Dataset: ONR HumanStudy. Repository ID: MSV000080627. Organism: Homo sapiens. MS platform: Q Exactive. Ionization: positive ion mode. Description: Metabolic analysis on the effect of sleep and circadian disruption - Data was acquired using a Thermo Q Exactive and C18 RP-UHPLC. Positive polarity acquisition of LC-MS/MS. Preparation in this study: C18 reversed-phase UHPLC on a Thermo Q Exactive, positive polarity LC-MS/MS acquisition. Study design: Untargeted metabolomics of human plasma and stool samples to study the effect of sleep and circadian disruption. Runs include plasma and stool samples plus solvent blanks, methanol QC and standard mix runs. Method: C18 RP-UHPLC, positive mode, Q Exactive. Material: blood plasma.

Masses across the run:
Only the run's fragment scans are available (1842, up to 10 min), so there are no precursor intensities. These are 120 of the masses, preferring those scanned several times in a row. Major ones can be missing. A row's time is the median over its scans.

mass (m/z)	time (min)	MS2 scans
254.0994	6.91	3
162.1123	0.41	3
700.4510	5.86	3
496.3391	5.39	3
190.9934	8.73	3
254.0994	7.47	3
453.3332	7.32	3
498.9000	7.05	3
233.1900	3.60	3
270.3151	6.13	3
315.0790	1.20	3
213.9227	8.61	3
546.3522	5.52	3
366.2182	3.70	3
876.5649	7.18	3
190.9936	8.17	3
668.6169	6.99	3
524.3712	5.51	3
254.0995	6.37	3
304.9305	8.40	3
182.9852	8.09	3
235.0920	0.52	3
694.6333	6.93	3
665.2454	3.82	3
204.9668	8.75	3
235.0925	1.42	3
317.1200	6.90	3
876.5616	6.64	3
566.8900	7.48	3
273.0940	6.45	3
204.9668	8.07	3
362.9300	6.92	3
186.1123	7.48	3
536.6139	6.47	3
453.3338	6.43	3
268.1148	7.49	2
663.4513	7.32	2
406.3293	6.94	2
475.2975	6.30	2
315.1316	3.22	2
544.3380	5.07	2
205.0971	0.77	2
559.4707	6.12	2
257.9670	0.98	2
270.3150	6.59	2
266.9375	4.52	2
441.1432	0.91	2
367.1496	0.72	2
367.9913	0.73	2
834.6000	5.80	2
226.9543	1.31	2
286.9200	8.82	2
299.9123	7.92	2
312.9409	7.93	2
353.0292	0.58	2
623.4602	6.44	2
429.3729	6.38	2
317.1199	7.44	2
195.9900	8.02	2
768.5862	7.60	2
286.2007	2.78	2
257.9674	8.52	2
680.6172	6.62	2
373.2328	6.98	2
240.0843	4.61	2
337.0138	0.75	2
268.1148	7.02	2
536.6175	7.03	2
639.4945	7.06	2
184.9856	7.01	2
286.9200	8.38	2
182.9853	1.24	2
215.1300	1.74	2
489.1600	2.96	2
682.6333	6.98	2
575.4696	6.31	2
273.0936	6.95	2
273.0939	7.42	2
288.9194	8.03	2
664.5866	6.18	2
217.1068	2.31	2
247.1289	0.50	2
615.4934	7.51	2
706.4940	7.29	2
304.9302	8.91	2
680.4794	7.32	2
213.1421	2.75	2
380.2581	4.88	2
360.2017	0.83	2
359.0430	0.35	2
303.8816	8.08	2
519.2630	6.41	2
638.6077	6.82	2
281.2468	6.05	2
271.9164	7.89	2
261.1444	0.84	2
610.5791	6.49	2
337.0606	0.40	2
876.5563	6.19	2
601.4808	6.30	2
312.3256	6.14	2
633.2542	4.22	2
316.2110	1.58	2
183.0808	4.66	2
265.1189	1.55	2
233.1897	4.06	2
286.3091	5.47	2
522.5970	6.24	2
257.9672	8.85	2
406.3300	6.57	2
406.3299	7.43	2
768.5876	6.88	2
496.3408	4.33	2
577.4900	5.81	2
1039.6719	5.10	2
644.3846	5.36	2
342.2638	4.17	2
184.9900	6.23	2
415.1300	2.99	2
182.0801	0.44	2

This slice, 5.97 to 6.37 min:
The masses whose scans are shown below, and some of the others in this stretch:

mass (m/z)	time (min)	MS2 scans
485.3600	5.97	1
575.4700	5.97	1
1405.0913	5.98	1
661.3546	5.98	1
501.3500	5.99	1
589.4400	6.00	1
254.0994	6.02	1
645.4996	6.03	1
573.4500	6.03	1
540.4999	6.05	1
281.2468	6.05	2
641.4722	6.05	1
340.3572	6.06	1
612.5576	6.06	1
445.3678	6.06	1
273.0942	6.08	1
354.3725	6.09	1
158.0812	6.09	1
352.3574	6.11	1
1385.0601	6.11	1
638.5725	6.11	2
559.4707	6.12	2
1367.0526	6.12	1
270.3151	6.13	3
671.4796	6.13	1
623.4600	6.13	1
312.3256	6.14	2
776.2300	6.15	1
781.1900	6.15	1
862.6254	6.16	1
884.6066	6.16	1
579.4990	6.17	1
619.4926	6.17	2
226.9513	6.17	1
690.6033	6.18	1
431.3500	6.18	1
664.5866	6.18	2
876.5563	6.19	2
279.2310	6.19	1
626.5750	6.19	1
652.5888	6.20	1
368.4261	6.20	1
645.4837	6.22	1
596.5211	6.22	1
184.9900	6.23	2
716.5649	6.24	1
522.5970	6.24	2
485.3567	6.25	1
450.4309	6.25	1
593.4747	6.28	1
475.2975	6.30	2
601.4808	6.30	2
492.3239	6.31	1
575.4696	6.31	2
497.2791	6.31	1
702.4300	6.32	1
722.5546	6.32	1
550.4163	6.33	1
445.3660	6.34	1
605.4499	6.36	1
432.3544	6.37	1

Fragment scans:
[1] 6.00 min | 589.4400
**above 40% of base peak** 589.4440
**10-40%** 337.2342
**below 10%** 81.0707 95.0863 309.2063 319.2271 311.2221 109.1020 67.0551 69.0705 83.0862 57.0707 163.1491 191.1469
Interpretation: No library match. Formula candidates: C31H61N2O8+, score 0.08. By mass alone: 163.1491 C12H19+, 109.1020 C8H13+, 95.0863 C7H11+, 83.0862 C6H11+, 81.0707 C6H9+, 69.0705 C5H9+, 67.0551 C5H7+, 57.0707 C4H9+.

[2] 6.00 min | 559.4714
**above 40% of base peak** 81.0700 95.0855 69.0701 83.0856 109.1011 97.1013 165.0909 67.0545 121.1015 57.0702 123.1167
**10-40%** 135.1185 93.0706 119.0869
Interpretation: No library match. Formula candidates: C36H63O4+, score 0.76. The first would be C36H62O4 as [M+H]+. Under C36H63O4+: assigned ions: 165.0909 C10H13O2+, 123.1167 C9H15+, 121.1015 C9H13+, 109.1011 C8H13+, 97.1013 C7H13+, 95.0855 C7H11+, 93.0706 C7H9+, 83.0856 C6H11+, 81.0700 C6H9+, 69.0701 C5H9+, 67.0545 C5H7+, 57.0702 C4H9+.

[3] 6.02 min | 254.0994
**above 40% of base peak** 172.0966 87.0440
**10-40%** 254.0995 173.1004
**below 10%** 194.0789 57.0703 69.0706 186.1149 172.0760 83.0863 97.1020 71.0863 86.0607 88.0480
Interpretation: Tentatively 2-[acetyl(2-acetyloxyethyl)amino]ethyl acetate, CC(=O)OCCN(CCOC(C)=O)C(C)=O (C10H17NO5, [M+Na]+). Estimated probability 0.64. Class: Carboxylic acids and derivatives.
Peaks: 254.0995: C10H17NNaO5+ (precursor); 194.0789: C8H13NNaO3+; 172.0966: C8H14NO3+; 87.0440: C4H7O2+
Chance of each structure for C10H17NO5 [M+Na]+: 2-[acetyl(2-acetyloxyethyl)amino]ethyl acetate, CC(=O)OCCN(CCOC(C)=O)C(C)=O, p=0.64; something else, p=0.36

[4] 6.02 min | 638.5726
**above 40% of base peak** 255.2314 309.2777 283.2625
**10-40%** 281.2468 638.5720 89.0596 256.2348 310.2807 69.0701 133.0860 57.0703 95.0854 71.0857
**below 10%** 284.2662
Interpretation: C39H76NO5+; most likely C39H76NO5 as [M]+. No structure assigned. Estimated probability 0.72.
Peaks: 638.5720: C39H76NO5+ (precursor); 309.2777: C20H37O2+; 283.2625: C18H35O2+; 281.2468: C18H33O2+; 255.2314: C16H31O2+; 95.0854: C7H11+; 71.0857: C5H11+; 69.0701: C5H9+; 57.0703: C4H9+
Chance of each structure for C39H76NO5 [M]+: CCCCCCCCC=CCCCCCCCC(=O)OCC[N+](C)(CCO)CCOC(=O)CCCCCCCCCCCCC (in silico), p=0.15; something else, p=0.85

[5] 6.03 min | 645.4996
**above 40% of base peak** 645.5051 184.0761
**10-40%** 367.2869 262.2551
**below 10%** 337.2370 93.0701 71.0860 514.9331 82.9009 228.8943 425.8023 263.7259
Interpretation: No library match. No confident formula. By mass alone: 93.0701 C7H9+, 71.0860 C5H11+.

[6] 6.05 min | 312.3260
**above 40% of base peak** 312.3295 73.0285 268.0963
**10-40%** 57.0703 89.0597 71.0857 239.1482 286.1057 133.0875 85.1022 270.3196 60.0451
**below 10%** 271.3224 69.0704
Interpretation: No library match. No confident formula. By mass alone: 89.0597 C4H9O2+, 85.1022 C6H13+, 73.0285 C3H5O2+, 71.0857 C5H11+, 69.0704 C5H9+, 60.0451 C2H6NO+, 57.0703 C4H9+.

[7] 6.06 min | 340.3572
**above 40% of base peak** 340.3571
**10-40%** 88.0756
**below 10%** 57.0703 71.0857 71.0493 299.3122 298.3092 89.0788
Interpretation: C22H46NO+; most likely C22H45NO as [M+H]+. No structure assigned. Estimated probability 0.99.
Peaks: 340.3571: C22H46NO+ (precursor); 298.3092: C19H40NO+; 88.0756: C4H10NO+; 71.0857: C5H11+; 71.0493: C4H7O+; 57.0703: C4H9+
Chance of each structure for C22H45NO [M+H]+: N-octadecylbutanamide, CCCCCCCCCCCCCCCCCCNC(=O)CCC, p=0.47; 2-methyl-N-octadecylpropanamide, CCCCCCCCCCCCCCCCCCNC(=O)C(C)C, p=0.04; something else, p=0.49

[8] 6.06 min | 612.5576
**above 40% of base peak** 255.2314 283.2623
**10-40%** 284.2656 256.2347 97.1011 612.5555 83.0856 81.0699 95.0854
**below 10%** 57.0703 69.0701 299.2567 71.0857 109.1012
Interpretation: C37H74NO5+; most likely C37H74NO5 as [M]+. No structure assigned. Estimated probability 0.82.
Peaks: 612.5555: C37H74NO5+ (precursor); 299.2567: C18H35O3+; 283.2623: C18H35O2+; 255.2314: C16H31O2+; 109.1012: C8H13+; 97.1011: C7H13+; 95.0854: C7H11+; 83.0856: C6H11+; 81.0699: C6H9+; 71.0857: C5H11+; 69.0701: C5H9+; 57.0703: C4H9+
Chance of each structure for C37H74NO5 [M]+: CCCCCCCCCCCCCCCC(=O)OCC[N+](C)(CCO)CCOC(=O)CCCCCCCCCCCCC (in silico), p=0.18; something else, p=0.82

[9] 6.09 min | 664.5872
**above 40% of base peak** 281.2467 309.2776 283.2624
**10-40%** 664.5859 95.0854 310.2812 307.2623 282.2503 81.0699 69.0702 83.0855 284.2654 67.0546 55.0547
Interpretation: Ion formula probably C41H78NO5+. Estimated probability 0.67.
Peaks: 664.5859: C41H78NO5+ (precursor); 309.2776: C20H37O2+; 307.2623: C20H35O2+; 283.2624: C18H35O2+; 281.2467: C18H33O2+; 95.0854: C7H11+; 83.0855: C6H11+; 81.0699: C6H9+; 69.0702: C5H9+; 67.0546: C5H7+; 55.0547: C4H7+

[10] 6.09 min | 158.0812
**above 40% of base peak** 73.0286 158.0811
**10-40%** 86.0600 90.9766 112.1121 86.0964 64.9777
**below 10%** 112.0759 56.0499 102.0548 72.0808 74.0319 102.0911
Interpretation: Composition C7H12NO3+; not identified further. Estimated probability 0.97.
Peaks: 158.0811: C7H12NO3+ (precursor); 112.0759: C6H10NO+; 86.0964: C5H12N+; 86.0600: C4H8NO+; 73.0286: C3H5O2+; 56.0499: C3H6N+

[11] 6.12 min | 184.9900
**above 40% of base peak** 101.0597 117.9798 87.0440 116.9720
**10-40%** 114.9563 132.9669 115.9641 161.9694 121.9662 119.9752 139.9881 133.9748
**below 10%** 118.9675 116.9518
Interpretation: Reads as inorganic or metal-containing ion. Estimated probability 0.80.

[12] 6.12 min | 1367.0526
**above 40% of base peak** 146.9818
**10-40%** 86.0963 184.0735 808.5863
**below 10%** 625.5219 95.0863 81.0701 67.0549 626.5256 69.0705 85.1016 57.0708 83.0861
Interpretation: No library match. No confident formula. By mass alone: 95.0863 C7H11+, 86.0963 C5H12N+.

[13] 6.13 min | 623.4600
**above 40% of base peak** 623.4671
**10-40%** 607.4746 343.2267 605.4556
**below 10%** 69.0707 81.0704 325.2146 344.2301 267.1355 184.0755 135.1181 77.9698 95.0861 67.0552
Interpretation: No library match. No confident formula. By mass alone: 95.0861 C7H11+, 81.0704 C6H9+, 69.0707 C5H9+, 67.0552 C5H7+.

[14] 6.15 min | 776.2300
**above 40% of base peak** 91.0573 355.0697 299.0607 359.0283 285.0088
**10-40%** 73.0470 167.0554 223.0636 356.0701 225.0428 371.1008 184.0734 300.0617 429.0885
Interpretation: Reads as siloxane background ion. Estimated probability 0.95.

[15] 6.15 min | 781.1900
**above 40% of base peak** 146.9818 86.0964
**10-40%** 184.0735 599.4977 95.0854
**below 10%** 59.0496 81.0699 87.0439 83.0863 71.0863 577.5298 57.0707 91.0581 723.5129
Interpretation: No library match. No confident formula. By mass alone: 95.0854 C7H11+, 87.0439 C4H7O2+, 86.0964 C5H12N+, 83.0863 C6H11+, 81.0699 C6H9+, 71.0863 C5H11+, 59.0496 C3H7O+, 57.0707 C4H9+.

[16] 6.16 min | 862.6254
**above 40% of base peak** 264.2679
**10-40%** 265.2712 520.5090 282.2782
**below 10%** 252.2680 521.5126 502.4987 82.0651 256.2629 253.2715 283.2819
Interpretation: Lipid Hex2Cer 18:1;O2/16:0 (C46H87NO13, [M+H]+), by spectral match. (dihexosylceramide).
Peaks: 520.5090: C34H66NO2+; 502.4987: C34H64NO+; 282.2782: C18H36NO+; 264.2679: C18H34N+; 256.2629: C16H34NO+; 252.2680: C17H34N+; 82.0651: C5H8N+

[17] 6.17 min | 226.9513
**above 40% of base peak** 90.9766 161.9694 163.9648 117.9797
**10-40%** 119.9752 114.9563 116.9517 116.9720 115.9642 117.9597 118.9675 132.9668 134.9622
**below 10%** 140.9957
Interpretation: Reads as salt cluster ion. Estimated probability 0.80.

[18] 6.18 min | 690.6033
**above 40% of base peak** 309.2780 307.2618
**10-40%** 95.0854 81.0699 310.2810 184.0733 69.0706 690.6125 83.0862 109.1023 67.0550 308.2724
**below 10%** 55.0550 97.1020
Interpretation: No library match. Formula candidates: C43H80NO5+, score 0.80. The first would be C43H76O5 as [M+NH4]+. Under C43H80NO5+: fragment formulas: 309.2780 C20H37O2+, 307.2618 C20H35O2+, 97.1020 C7H13+, 95.0854 C7H11+, 83.0862 C6H11+, 81.0699 C6H9+, 69.0706 C5H9+, 67.0550 C5H7+, 55.0550 C4H7+.

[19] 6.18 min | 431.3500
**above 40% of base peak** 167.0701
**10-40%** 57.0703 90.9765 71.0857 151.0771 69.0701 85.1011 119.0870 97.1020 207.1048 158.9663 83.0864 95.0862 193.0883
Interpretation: Ion formula probably C28H47O3+. Estimated probability 0.68.
Peaks: 167.0701: C9H11O3+; 97.1020: C7H13+; 95.0862: C7H11+; 85.1011: C6H13+; 83.0864: C6H11+; 71.0857: C5H11+; 69.0701: C5H9+; 57.0703: C4H9+
Chance of each structure for C28H46O3 [M+H]+: CC(=CCC1=C(O)C(C)=C(C)C(=O)C1=O)CCCC(C)CCCC(C)CCCC(C)C, p=0.28; CC1=C(C)C2=C(CCC(C)(CCCC(C)CCCC(C)CCCC(C)C)O2)C(=O)C1=O, p=0.16; COC1=C(CC=C(C)CCCC(C)CCCC(C)CCCC(C)C)C(=O)C(C)=CC1=O, p=0.04; something else, p=0.52

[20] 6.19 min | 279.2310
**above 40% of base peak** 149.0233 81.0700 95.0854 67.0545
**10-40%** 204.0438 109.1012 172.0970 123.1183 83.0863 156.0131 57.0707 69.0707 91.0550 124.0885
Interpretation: Composition C18H31O2+; not identified further. Estimated probability 1.00. Class: Fatty Acyls.
Peaks: 109.1012: C8H13+; 95.0854: C7H11+; 91.0550: C7H7+; 83.0863: C6H11+; 81.0700: C6H9+; 69.0707: C5H9+; 67.0545: C5H7+; 57.0707: C4H9+

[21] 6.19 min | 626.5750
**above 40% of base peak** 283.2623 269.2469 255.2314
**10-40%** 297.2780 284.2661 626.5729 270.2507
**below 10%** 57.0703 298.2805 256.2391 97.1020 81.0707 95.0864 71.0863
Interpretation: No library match. Formula candidates: C38H76NO5+, score 0.26. By mass alone: 97.1020 C7H13+, 95.0864 C7H11+, 81.0707 C6H9+, 71.0863 C5H11+, 57.0703 C4H9+.

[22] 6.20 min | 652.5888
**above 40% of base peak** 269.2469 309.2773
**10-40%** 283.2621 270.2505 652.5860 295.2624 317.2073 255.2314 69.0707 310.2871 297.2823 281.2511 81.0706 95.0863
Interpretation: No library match. No confident formula. By mass alone: 95.0863 C7H11+, 81.0706 C6H9+, 69.0707 C5H9+.

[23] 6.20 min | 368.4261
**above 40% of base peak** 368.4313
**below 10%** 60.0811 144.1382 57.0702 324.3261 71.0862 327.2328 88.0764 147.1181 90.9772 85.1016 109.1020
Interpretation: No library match. No confident formula. By mass alone: 109.1020 C8H13+, 88.0764 C4H10NO+, 85.1016 C6H13+, 71.0862 C5H11+, 60.0811 C3H10N+, 57.0702 C4H9+.

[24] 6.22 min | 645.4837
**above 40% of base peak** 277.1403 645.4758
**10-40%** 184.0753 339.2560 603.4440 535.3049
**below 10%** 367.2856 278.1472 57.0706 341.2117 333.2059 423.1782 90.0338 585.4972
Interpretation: A weak lead: CE 14:3;O2, C41H66O4, [M+Na]+. Another ion of the same compound would help confirm this. Estimated probability 0.57.
Peaks: 367.2856: C22H39O4+; 341.2117: C22H29O3+; 333.2059: C20H29O4+; 277.1403: C14H22NaO4+; 57.0706: C4H9+

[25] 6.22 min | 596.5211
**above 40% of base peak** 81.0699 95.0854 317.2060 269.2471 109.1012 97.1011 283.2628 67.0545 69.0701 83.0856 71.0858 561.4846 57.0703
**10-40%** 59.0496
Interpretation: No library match. No confident formula. Neutral losses: H2O + NH3 to 561.4846. By mass alone: 109.1012 C8H13+, 97.1011 C7H13+, 95.0854 C7H11+, 83.0856 C6H11+, 81.0699 C6H9+, 71.0858 C5H11+, 69.0701 C5H9+, 67.0545 C5H7+, 59.0496 C3H7O+, 57.0703 C4H9+.

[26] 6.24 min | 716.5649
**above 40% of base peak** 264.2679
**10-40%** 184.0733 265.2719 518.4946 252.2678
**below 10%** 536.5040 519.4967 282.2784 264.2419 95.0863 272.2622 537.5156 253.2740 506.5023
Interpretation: Likely the lipid HexCer 34:1;O3 (C40H77NO9, [M+H]+). Estimated probability 0.72.
Peaks: 536.5040: C34H66NO3+; 518.4946: C34H64NO2+; 282.2784: C18H36NO+; 264.2679: C18H34N+; 252.2678: C17H34N+; 95.0863: C7H11+

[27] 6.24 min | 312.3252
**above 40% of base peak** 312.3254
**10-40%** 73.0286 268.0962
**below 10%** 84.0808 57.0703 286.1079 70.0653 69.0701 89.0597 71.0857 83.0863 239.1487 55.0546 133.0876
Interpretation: Ion formula probably C20H42NO+. The call may need more than this one scan.

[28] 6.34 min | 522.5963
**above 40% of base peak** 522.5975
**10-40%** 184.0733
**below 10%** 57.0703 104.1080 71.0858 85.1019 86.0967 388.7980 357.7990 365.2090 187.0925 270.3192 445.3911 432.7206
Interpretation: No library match. No confident formula. By mass alone: 104.1080 C5H14NO+, 86.0967 C5H12N+, 85.1019 C6H13+, 71.0858 C5H11+, 57.0703 C4H9+.

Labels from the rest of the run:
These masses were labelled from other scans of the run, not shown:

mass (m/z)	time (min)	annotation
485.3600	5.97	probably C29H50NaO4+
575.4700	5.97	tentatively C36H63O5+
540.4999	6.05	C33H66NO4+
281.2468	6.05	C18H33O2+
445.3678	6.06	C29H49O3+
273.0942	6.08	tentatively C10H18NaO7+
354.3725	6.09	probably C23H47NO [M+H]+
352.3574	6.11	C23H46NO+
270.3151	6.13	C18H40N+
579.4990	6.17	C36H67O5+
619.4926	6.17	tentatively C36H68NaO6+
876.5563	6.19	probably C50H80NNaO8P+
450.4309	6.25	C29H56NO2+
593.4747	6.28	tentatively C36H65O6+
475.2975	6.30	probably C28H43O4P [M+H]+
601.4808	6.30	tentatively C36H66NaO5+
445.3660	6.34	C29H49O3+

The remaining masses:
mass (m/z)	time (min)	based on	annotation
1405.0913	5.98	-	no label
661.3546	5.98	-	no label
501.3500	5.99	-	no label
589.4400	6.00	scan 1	no label
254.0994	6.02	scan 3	tentatively 2-[acetyl(2-acetyloxyethyl)amino]ethyl acetate, C10H17NO5 [M+Na]+, usually a lab contaminant
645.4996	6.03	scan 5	no label
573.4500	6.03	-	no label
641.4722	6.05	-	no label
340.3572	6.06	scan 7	probably C22H45NO [M+H]+
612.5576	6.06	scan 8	probably C37H74NO5 [M]+
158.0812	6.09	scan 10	C7H12NO3+
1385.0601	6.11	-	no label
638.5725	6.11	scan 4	probably C39H76NO5 [M]+
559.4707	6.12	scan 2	no label
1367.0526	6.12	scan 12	no label
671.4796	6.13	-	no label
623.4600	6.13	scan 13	no label
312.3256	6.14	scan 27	tentatively C20H42NO+
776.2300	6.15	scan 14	probably a siloxane background ion
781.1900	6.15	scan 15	no label
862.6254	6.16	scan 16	putatively Hex2Cer 18:1;O2/16:0, C46H87NO13 [M+H]+
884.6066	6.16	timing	probably [M+Na]+ of the molecule that gives 862.6254 (putatively Hex2Cer 18:1;O2/16:0)
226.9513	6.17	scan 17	probably a salt cluster ion
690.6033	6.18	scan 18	no label
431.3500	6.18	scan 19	tentatively C28H47O3+
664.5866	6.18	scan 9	tentatively C41H78NO5+
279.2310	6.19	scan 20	C18H31O2+
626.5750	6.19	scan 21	no label
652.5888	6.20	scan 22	no label
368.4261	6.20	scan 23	no label
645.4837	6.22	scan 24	tentatively CE 14:3;O2, C41H66O4 [M+Na]+
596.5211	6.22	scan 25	no label
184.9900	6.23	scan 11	probably an inorganic or metal-containing ion
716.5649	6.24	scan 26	likely HexCer 34:1;O3, C40H77NO9 [M+H]+
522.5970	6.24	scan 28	no label
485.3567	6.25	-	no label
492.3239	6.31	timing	probably [M+NH4]+ of the molecule that gives 475.2975 (C28H43O4P)
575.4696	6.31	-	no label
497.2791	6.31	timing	probably [M+Na]+ of the molecule that gives 475.2975 (C28H43O4P)
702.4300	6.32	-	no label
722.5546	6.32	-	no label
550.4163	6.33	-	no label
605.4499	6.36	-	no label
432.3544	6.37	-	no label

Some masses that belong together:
- At 6.16 min, 2 masses probably come from one molecule, putatively Hex2Cer 18:1;O2/16:0 (C46H87NO13): 862.6254 [M+H]+ and 884.6066 [M+Na]+.
- At 6.30 min, 3 masses probably come from one molecule, C28H43O4P: 475.2975 [M+H]+, 497.2791 [M+Na]+ and 492.3239 [M+NH4]+.